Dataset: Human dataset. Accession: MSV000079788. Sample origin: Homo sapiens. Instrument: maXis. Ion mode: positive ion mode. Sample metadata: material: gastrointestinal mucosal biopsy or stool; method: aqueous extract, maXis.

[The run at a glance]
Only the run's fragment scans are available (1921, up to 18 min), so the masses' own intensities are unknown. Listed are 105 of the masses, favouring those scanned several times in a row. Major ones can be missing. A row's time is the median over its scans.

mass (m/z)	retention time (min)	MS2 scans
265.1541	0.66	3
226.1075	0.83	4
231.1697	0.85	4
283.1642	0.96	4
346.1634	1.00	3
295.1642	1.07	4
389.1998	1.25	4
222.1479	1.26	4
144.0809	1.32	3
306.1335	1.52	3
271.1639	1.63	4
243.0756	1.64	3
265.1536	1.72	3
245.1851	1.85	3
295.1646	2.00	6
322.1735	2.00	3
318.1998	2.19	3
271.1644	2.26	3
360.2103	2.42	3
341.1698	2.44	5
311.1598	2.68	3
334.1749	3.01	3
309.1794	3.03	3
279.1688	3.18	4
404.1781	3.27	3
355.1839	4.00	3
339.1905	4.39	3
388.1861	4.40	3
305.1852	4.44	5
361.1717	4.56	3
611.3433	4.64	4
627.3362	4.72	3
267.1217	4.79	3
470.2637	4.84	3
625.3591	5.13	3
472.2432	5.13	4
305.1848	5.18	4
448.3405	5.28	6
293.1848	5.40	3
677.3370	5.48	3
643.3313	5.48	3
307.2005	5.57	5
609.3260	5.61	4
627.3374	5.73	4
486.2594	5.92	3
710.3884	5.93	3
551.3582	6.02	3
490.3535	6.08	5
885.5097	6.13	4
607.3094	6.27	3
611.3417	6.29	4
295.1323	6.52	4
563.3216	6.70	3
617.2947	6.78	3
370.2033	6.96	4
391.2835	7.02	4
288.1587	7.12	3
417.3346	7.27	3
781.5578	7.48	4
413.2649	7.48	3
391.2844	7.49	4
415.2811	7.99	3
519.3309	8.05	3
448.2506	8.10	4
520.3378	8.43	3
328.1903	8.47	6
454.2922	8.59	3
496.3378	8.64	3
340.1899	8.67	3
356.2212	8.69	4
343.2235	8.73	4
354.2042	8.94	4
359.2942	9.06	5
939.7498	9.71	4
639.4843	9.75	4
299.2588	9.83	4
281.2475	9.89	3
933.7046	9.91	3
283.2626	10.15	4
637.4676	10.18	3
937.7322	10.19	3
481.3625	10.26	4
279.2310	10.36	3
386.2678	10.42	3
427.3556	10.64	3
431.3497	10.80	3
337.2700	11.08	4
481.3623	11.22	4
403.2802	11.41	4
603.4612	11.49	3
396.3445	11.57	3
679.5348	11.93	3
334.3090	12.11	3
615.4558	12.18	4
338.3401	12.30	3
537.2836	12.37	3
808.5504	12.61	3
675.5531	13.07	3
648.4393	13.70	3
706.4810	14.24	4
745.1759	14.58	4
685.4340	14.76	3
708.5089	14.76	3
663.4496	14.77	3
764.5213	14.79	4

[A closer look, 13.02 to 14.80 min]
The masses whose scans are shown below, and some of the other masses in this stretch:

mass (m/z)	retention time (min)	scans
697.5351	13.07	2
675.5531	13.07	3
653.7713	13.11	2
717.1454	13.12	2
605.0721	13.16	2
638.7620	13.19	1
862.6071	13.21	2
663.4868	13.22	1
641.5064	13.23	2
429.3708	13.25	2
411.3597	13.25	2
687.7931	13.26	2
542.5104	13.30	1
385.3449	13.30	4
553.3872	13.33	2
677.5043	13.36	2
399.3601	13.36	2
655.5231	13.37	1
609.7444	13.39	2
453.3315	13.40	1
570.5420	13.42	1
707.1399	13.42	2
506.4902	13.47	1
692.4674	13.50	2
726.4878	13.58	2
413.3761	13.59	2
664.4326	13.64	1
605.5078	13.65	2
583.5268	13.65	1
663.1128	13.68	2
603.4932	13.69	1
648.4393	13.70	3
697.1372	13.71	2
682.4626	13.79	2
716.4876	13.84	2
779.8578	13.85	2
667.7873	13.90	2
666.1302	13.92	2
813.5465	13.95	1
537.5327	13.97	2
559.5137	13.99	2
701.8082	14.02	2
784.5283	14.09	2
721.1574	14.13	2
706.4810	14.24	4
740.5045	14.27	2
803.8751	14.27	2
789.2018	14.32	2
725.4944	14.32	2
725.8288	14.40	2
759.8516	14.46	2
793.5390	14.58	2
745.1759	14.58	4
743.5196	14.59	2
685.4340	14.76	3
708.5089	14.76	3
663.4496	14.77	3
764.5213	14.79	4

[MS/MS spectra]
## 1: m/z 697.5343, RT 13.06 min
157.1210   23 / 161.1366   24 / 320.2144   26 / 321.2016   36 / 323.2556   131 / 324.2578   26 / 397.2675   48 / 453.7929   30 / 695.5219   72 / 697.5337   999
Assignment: Best ion formula, uncertain: C42H74NaO6+. This ion alone may not settle the call.

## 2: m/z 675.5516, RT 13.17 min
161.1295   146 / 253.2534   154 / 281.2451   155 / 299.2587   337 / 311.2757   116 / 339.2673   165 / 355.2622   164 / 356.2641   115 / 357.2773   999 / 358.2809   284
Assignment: Likely formula C42H74O6 ([M+H]+, ion C42H75O6+). Confidence 0.82. Likely class: Steroids and steroid derivatives. A better scan would help confirm this.
Peak assignments: 253.2534 = C17H33O+; 299.2587 = C18H35O3+; 339.2673 = C24H35O+; 355.2622 = C24H35O2+; 357.2773 = C24H37O2+
Candidates for C42H74O6 [M+H]+, with the chance of each: 7% CCCCCCC(O)CCCCCCCCCCC(=O)OC1CCC2(C)C(CCC3C2CC(O)C2(C)C(C(C)CCC(=O)O)CCC32)C1 (in silico); 5% CCCCCCC(O)CCCCCCCCCCC(=O)OC1CCC2(C)C(C1)CC(O)C1C2CCC2(C)C(C(C)CCC(=O)O)CCC12 (in silico); 88% something else

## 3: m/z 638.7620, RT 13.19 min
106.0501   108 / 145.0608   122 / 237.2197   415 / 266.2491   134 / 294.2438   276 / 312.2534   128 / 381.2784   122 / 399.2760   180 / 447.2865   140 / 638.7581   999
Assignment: Small ions: 145.0608 C5H9N2O3+, 106.0501 C3H8NO3+. Formula: undetermined. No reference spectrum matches.

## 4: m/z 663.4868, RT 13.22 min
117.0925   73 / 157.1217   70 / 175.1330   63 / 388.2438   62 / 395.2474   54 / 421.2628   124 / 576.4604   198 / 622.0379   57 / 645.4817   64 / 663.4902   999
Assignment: Ion formula C36H68N2NaO7+; adduct and structure open. This ion alone may not settle the call.

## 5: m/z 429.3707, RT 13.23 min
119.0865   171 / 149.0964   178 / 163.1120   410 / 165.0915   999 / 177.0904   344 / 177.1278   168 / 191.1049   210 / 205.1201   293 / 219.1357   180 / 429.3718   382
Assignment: Ion formula C29H49O2+; adduct and structure open. Confidence 0.97.
Peak assignments: 149.0964 = C10H13O+; 163.1120 = C11H15O+; 165.0915 = C10H13O2+; 177.0904 = C11H13O2+; 177.1278 = C12H17O+; 429.3718 = C29H49O2+ precursor

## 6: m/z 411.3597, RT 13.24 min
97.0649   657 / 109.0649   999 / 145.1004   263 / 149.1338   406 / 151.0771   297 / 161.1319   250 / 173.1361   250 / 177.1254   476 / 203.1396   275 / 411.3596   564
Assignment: Best ion formula, uncertain: C29H47O+. A better scan would help confirm this. Some main peaks are unassigned, so the spectrum may be mixed.

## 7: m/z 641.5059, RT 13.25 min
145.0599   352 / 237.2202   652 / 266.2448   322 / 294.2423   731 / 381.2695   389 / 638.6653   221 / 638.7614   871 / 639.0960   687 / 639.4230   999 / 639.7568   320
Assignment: Ion formula C36H69N2O7+; adduct and structure open. Some main peaks are unassigned, so the spectrum may be mixed.

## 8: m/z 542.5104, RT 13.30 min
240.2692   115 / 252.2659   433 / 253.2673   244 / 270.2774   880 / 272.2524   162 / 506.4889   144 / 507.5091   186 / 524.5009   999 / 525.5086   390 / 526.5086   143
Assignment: Best ion formula, uncertain: C33H68NO4+. A better scan would help confirm this. Confidence 0.68.
Peak assignments: 240.2692 = C16H34N+; 270.2774 = C17H36NO+; 524.5009 = C33H66NO3+

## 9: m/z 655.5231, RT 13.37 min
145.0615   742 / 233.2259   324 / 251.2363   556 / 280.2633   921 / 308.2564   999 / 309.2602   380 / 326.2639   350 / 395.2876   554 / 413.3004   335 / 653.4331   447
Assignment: Likely formula C37H70N2O7 ([M+H]+, ion C37H71N2O7+). Confidence 0.95. Likely class: Carboxylic acids and derivatives.
Peak assignments: 145.0615 = C5H9N2O3+; 233.2259 = C17H29+; 251.2363 = C17H31O+; 280.2633 = C18H34NO+; 308.2564 = C19H34NO2+; 413.3004 = C22H41N2O5+
Candidates for C37H70N2O7 [M+H]+, with the chance of each: 49% CC(C)CCCCCCCCCCCC(=O)OC(CCCCCCCCCCCC(C)C)CC(=O)NCC(=O)NC(CO)C(=O)O; 5% NAGlySer 15:0/17:0, CCCCCCCCCCCCCCC(=O)OC(CCCCCCCC)CCCCCCCC(=O)NCC(=O)NC(CO)C(=O)O; 46% something else

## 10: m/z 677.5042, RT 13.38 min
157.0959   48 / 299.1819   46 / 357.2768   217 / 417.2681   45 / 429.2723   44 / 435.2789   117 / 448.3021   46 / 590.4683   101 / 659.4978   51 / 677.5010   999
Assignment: Elutes with scan 9, and the two masses fit one molecule, C37H70N2O7, as [M+H]+ there and [M+Na]+ here. Without that clue: Losses from the precursor: H2O to 659.4978. Formula: undetermined. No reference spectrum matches.

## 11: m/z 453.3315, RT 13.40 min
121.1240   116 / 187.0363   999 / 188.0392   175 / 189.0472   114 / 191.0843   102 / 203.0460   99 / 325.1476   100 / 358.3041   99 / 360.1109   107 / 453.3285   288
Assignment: Best ion formula, uncertain: C28H46NaO3+. This ion alone may not settle the call. Confidence 0.68.
Peak assignments: 187.0363 = C9H8NaO3+; 453.3285 = C28H46NaO3+ precursor

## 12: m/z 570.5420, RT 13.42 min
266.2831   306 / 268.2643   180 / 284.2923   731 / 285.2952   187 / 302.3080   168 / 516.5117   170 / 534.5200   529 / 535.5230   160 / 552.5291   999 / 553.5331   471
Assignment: Ion formula C35H72NO4+; adduct and structure open.

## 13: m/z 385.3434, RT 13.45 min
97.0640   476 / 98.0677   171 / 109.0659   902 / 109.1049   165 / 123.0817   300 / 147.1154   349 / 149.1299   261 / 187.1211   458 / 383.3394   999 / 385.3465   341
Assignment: Ion formula C27H45O+; adduct and structure open. A better scan would help confirm this. Some main peaks are unassigned, so the spectrum may be mixed.

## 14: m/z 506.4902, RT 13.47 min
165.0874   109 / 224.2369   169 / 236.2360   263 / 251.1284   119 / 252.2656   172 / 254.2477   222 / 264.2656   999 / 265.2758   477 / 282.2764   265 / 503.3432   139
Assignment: Best ion formula, uncertain: C33H64NO2+. Some main peaks are unassigned, so the spectrum may be mixed.

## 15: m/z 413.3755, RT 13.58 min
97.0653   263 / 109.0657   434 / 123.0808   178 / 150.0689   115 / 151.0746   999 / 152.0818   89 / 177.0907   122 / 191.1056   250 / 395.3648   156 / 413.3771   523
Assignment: Best ion formula, uncertain: C29H49O+.

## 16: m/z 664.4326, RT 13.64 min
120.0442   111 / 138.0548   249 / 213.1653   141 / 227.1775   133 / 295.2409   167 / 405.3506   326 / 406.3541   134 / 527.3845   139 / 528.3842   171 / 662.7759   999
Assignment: Best ion formula, uncertain: C44H58NO4+. A better scan would help confirm this.

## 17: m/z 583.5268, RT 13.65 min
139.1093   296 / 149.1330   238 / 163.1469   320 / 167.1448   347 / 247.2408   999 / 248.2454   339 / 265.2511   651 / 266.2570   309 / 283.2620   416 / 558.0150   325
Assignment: Likely formula C36H70O5 ([M+H]+, ion C36H71O5+). Some main peaks are unassigned, so the spectrum may be mixed.

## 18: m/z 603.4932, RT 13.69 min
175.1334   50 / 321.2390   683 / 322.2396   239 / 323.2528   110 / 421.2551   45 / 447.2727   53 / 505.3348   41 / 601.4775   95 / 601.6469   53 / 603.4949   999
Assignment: Likely formula C36H68O5 ([M+Na]+, ion C36H68NaO5+). A better scan would help confirm this. Confidence 0.79.
Peak assignments: 175.1334 = C9H19O3+; 321.2390 = C18H34NaO3+; 603.4949 = C36H68NaO5+ precursor
Candidates for C36H68O5 [M+Na]+, with the chance of each: 20% 12-[(Z,12R)-12-hydroxyoctadec-9-enoyl]oxyoctadecanoic acid, CCCCCCC(O)CC=CCCCCCCCC(=O)OC(CCCCCC)CCCCCCCCCCC(=O)O; 6% [(Z,12R)-12-hydroxyoctadec-9-enoyl] 12-hydroxyoctadecanoate, CCCCCCC(O)CC=CCCCCCCCC(=O)OC(=O)CCCCCCCCCCC(O)CCCCCC; 74% something else

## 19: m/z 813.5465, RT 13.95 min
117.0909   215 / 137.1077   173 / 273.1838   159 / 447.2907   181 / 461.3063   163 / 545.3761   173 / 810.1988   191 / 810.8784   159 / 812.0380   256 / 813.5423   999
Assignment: Best ion formula, uncertain: C44H79NO10P+. The selected precursor is its M+1 isotope peak.

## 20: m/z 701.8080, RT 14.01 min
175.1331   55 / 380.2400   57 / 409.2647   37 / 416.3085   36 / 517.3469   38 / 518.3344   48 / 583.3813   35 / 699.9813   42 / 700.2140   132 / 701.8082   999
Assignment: Formula: undetermined. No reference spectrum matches.

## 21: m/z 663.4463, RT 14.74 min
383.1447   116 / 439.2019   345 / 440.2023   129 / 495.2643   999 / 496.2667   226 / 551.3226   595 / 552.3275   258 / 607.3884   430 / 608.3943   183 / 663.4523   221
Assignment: Tentatively Tris(2,4-di-tert-butylphenyl)phosphate, CC(C)(C)c1ccc(OP(=O)(Oc2ccc(C(C)(C)C)cc2C(C)(C)C)Oc2ccc(C(C)(C)C)cc2C(C)(C)C)c(C(C)(C)C)c1 (C42H63O4P, [M+H]+). Confidence 0.63. Likely class: Organic phosphoric acids and derivatives.
Peak assignments: 439.2019 = C26H32O4P+; 495.2643 = C30H40O4P+; 607.3884 = C38H56O4P+; 663.4523 = C42H64O4P+ precursor
Candidates for C42H63O4P [M+H]+, with the chance of each: 63% Tris(2,4-di-tert-butylphenyl)phosphate, CC(C)(C)c1ccc(OP(=O)(Oc2ccc(C(C)(C)C)cc2C(C)(C)C)Oc2ccc(C(C)(C)C)cc2C(C)(C)C)c(C(C)(C)C)c1; 37% something else

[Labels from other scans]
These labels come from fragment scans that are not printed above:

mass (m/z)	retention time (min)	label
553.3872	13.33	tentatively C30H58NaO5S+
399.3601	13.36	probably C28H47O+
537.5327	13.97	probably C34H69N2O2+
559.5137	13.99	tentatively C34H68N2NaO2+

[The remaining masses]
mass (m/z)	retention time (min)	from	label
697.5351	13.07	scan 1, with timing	probably [M+Na]+ of the molecule that gives 675.5531 (C42H74O6)
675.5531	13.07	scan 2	probably C42H74O6 [M+H]+
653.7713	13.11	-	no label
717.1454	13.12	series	probably an ethoxylated polymer, in a series 44.026 Da apart in neutral mass
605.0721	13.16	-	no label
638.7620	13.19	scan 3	no label
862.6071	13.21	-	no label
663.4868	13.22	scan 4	probably C36H68N2NaO7+
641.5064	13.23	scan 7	probably C36H69N2O7+ (the spectrum may be mixed)
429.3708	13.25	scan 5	C29H49O2+
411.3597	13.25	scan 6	tentatively C29H47O+ (the spectrum may be mixed)
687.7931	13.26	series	probably an ethoxylated polymer, in a series 44.026 Da apart in neutral mass
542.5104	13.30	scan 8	tentatively C33H68NO4+
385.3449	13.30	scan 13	probably C27H45O+ (the spectrum may be mixed)
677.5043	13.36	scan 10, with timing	probably [M+Na]+ of the molecule that gives 655.5231 (C37H70N2O7)
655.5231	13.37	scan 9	probably C37H70N2O7 [M+H]+
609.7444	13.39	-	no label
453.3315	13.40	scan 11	tentatively C28H46NaO3+
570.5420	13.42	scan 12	probably C35H72NO4+
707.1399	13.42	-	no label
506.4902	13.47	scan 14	tentatively C33H64NO2+ (the spectrum may be mixed)
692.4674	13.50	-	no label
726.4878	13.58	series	probably an ethoxylated polymer, in a series 44.026 Da apart in neutral mass
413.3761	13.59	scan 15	tentatively C29H49O+
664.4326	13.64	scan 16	tentatively C44H58NO4+
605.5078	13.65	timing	probably [M+Na]+ of the molecule that gives 583.5268 (C36H70O5)
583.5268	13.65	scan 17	probably C36H70O5 [M+H]+ (the spectrum may be mixed)
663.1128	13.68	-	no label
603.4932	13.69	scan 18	probably C36H68O5 [M+Na]+
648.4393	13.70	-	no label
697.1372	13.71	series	probably an ethoxylated polymer, in a series 44.026 Da apart in neutral mass
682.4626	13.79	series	probably an ethoxylated polymer, in a series 44.026 Da apart in neutral mass
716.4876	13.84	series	probably an ethoxylated polymer, in a series 44.026 Da apart in neutral mass
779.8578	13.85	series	probably an ethoxylated polymer, in a series 44.026 Da apart in neutral mass
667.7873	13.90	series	probably an ethoxylated polymer, in a series 44.026 Da apart in neutral mass
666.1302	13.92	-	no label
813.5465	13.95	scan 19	perhaps an isotope peak of C44H79NO10P+
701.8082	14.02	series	probably an ethoxylated polymer, in a series 44.026 Da apart in neutral mass
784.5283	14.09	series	probably an ethoxylated polymer, in a series 44.026 Da apart in neutral mass
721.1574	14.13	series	probably an ethoxylated polymer, in a series 44.026 Da apart in neutral mass
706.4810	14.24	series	probably an ethoxylated polymer, in a series 44.026 Da apart in neutral mass
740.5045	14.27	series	probably an ethoxylated polymer, in a series 44.026 Da apart in neutral mass
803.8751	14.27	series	probably an ethoxylated polymer, in a series 44.026 Da apart in neutral mass
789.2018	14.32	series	probably an ethoxylated polymer, in a series 44.026 Da apart in neutral mass
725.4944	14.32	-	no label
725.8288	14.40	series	probably an ethoxylated polymer, in a series 44.026 Da apart in neutral mass
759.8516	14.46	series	probably an ethoxylated polymer, in a series 44.026 Da apart in neutral mass
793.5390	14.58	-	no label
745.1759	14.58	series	probably an ethoxylated polymer, in a series 44.026 Da apart in neutral mass
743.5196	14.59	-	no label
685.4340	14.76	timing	probably [M+Na]+ of the molecule that gives 663.4496 (tentatively Tris(2,4-di-tert-butylphenyl)phosphate), usually a lab contaminant
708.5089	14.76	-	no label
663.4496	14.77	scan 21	tentatively Tris(2,4-di-tert-butylphenyl)phosphate, C42H63O4P [M+H]+, usually a lab contaminant
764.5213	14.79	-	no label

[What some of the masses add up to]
- At 13.07 min, 2 masses probably come from one molecule, C42H74O6: 675.5531 [M+H]+ and 697.5351 [M+Na]+.
- At 13.37 min, 2 masses probably come from one molecule, C37H70N2O7: 655.5231 [M+H]+ and 677.5043 [M+Na]+.
- At 13.65 min, 2 masses probably come from one molecule, C36H70O5: 583.5268 [M+H]+ and 605.5078 [M+Na]+.
- At 14.77 min, 2 masses probably come from one molecule, tentatively Tris(2,4-di-tert-butylphenyl)phosphate (C42H63O4P), usually a lab contaminant: 663.4496 [M+H]+ and 685.4340 [M+Na]+.